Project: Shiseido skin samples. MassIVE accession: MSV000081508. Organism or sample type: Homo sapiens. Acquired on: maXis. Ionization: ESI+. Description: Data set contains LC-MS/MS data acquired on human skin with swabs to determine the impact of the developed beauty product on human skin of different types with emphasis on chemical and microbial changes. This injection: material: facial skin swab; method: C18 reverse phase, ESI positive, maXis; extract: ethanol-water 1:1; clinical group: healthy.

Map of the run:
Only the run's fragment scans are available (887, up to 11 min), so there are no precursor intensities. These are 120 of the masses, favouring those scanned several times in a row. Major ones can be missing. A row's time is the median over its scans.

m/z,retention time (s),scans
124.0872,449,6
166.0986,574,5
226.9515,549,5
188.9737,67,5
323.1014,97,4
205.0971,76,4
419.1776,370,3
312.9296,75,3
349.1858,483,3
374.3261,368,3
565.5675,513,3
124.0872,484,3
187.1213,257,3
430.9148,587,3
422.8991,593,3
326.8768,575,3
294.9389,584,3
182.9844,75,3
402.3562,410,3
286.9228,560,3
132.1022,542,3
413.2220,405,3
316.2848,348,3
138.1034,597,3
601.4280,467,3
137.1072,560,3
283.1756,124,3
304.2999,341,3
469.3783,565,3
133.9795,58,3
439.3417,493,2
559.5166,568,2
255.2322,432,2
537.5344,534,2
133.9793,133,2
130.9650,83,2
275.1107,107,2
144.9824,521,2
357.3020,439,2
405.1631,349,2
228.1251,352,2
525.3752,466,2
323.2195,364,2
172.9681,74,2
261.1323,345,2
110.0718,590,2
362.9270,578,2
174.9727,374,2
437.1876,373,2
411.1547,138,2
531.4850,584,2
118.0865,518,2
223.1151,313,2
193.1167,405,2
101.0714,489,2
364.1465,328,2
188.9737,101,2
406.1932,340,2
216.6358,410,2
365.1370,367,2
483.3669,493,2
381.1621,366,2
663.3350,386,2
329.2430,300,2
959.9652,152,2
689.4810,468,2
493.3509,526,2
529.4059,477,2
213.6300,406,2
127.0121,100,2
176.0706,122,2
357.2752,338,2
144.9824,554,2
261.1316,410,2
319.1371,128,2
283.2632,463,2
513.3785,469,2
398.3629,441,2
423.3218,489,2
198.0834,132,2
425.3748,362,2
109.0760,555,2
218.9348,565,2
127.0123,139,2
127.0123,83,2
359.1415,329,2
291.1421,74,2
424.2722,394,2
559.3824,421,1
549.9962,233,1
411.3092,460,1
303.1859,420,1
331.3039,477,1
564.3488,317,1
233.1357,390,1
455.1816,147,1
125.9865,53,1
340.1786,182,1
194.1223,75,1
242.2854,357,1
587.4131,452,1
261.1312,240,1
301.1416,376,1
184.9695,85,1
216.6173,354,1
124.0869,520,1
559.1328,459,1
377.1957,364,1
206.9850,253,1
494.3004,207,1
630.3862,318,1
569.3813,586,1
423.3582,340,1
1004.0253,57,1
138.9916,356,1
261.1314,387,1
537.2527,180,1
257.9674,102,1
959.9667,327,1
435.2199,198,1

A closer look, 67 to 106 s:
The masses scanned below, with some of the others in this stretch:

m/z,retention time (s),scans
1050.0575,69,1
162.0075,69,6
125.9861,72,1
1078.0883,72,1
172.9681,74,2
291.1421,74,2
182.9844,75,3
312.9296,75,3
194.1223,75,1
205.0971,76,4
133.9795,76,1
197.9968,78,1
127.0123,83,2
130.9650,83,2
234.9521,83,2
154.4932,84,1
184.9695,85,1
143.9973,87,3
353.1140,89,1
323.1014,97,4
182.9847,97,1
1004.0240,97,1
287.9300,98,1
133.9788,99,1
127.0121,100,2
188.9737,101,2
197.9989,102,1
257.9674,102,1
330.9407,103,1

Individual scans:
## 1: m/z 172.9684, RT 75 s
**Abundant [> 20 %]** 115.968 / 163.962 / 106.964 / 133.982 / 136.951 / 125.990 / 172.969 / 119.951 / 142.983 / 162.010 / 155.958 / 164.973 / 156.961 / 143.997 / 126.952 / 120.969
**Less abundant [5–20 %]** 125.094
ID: Likely inorganic or metal-containing ion. This scan alone may not settle the call.

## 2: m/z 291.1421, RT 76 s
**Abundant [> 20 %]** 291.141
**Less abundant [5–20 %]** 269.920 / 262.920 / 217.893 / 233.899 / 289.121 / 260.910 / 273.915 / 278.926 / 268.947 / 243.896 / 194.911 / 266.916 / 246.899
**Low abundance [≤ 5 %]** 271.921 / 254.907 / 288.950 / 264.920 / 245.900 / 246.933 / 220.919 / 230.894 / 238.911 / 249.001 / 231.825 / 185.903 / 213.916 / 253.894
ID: Composition C11H24NaO7+; not identified further. This ion alone may not settle the call.

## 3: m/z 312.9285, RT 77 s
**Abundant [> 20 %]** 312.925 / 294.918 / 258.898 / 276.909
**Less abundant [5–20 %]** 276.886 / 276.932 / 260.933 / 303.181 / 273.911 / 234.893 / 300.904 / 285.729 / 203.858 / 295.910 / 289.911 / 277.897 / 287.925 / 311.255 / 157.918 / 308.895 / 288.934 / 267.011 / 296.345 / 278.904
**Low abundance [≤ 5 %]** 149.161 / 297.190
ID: Likely inorganic or metal-containing ion. This scan alone may not settle the call.

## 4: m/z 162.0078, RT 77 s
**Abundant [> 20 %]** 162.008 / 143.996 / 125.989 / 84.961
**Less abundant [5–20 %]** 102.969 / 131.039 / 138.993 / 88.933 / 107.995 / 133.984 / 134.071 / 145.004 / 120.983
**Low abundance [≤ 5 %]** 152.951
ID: Likely inorganic or metal-containing ion.

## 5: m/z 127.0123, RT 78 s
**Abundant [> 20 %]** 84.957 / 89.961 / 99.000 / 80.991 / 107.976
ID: Likely inorganic or metal-containing ion.

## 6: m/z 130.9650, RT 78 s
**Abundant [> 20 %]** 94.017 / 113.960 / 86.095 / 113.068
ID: Likely inorganic or metal-containing ion. This scan alone may not settle the call.

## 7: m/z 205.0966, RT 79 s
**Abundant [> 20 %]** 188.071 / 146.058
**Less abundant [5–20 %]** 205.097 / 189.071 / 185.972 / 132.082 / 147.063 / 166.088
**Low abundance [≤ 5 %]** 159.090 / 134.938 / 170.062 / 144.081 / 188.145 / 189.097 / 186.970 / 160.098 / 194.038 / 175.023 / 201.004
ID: [M+H]+ of C11H12N2O2, probably Tryptophan, NC(Cc1c[nH]c2ccccc12)C(=O)O. This scan alone may not settle the call.
Chance of each structure for C11H12N2O2 [M+H]+: Tryptophan, NC(Cc1c[nH]c2ccccc12)C(=O)O: 0.72; none of these: 0.28
Annotated peaks: 132.082 C9H10N+ from *Cc1c[nH]c2ccccc12; 188.071 C11H10NO2+ (NH3 lost); 205.097 precursor

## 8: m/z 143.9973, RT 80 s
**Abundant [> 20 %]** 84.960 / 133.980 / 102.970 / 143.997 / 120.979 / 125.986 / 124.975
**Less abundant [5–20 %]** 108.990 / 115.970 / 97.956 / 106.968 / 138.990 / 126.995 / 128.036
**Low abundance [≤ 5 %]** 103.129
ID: Likely inorganic or metal-containing ion.

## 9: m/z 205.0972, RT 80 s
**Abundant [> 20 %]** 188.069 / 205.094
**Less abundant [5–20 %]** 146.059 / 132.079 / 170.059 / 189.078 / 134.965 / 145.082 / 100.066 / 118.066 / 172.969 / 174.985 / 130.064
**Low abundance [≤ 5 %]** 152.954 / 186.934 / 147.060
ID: [M+H]+ of C11H12N2O2, probably Tryptophan, NC(Cc1c[nH]c2ccccc12)C(=O)O.
Chance of each structure for C11H12N2O2 [M+H]+: Tryptophan, NC(Cc1c[nH]c2ccccc12)C(=O)O: 0.80; none of these: 0.20
Annotated peaks: 118.066 C8H8N+ from *c1c[nH]c2ccccc12; 130.064 C9H8N+ indolylmethyl (quinolinium); 146.059 C9H8NO+ (C2H5NO lost); 170.059 C11H8NO+ (H2O + NH3 lost); 188.069 C11H10NO2+ (NH3 lost)

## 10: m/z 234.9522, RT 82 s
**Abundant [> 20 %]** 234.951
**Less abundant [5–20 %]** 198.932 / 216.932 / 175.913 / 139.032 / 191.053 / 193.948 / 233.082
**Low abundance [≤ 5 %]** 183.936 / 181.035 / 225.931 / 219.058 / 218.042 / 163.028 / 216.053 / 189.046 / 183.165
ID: Likely inorganic or metal-containing ion. This scan alone may not settle the call.

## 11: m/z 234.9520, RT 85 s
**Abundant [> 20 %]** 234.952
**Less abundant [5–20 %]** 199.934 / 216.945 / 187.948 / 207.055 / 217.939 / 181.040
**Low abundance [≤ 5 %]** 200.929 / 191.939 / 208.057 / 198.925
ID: Likely inorganic or metal-containing ion. This scan alone may not settle the call.

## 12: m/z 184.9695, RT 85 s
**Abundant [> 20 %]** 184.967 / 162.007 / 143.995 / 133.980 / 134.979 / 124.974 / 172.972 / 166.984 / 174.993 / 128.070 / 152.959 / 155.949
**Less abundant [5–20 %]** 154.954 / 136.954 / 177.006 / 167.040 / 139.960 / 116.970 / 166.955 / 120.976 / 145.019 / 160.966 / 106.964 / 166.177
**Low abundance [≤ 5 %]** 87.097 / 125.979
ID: Likely inorganic or metal-containing ion. This scan alone may not settle the call.

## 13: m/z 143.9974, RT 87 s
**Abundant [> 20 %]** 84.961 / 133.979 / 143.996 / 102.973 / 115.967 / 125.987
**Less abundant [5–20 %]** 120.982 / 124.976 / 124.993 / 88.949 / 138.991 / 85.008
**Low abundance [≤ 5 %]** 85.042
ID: Likely inorganic or metal-containing ion.

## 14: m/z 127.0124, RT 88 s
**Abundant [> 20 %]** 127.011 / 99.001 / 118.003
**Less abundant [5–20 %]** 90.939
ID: Likely inorganic or metal-containing ion. This scan alone may not settle the call.

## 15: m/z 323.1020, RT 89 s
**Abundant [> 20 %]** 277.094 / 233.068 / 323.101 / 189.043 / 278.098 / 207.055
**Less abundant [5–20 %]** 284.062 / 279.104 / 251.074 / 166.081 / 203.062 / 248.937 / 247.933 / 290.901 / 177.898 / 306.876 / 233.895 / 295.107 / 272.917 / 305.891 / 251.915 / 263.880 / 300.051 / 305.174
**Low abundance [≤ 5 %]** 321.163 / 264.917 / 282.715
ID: Ion formula probably C18H15N2O4+. This scan alone may not settle the call.

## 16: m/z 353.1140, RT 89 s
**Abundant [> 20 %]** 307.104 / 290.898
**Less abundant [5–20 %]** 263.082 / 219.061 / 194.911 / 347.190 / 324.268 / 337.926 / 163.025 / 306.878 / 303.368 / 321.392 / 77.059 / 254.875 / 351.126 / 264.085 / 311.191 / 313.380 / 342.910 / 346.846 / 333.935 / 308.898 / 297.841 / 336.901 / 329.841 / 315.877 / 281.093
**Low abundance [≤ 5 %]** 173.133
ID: Ion formula probably C19H17N2O5+. This scan alone may not settle the call.

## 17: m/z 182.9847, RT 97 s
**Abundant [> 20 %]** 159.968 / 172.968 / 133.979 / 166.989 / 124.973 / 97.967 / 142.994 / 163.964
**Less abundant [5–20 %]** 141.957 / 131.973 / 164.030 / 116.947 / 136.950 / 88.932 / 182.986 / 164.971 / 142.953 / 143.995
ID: Likely inorganic or metal-containing ion. This scan alone may not settle the call.

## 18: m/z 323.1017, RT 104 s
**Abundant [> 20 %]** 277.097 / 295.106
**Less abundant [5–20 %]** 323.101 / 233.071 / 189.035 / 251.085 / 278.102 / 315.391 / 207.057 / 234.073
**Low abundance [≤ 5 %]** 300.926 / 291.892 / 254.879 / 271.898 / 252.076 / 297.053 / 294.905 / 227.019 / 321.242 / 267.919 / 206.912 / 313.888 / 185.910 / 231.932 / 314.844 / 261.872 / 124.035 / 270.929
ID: Ion formula probably C18H15N2O4+. This scan alone may not settle the call.
Chance of each structure for C18H14N2O4 [M+H]+: CC(C(=O)O)N1C(=O)c2ccccc2N2C(=O)c3ccccc3C21 (in silico): 0.12; none of these: 0.88
Annotated peaks: 207.057 C13H7N2O+; 233.071 C15H9N2O+ (C3H6O3 lost); 277.097 C17H13N2O2+ (CH2O2 lost); 295.106 C17H15N2O3+ (CO lost); 323.101 precursor

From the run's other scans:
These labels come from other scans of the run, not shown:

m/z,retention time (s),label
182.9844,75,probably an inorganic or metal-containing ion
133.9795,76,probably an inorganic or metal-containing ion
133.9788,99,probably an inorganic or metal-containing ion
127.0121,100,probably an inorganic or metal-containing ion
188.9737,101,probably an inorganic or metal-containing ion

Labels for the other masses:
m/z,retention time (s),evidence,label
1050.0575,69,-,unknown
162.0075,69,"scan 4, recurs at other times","probably an inorganic or metal-containing ion (perhaps background, or a peak's tail)"
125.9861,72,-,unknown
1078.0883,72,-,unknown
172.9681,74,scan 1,probably an inorganic or metal-containing ion
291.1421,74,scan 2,probably C11H24NaO7+
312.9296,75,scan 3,probably an inorganic or metal-containing ion
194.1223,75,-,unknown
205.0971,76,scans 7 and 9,"likely Tryptophan, C11H12N2O2 [M+H]+"
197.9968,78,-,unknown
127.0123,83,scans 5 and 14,probably an inorganic or metal-containing ion
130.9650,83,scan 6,probably an inorganic or metal-containing ion
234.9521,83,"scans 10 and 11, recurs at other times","probably an inorganic or metal-containing ion (perhaps background, or a peak's tail)"
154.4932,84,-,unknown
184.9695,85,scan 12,probably an inorganic or metal-containing ion
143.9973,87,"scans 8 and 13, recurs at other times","probably an inorganic or metal-containing ion (perhaps background, or a peak's tail)"
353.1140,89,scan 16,tentatively C19H17N2O5+
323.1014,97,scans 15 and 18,tentatively C18H15N2O4+
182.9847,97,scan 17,probably an inorganic or metal-containing ion
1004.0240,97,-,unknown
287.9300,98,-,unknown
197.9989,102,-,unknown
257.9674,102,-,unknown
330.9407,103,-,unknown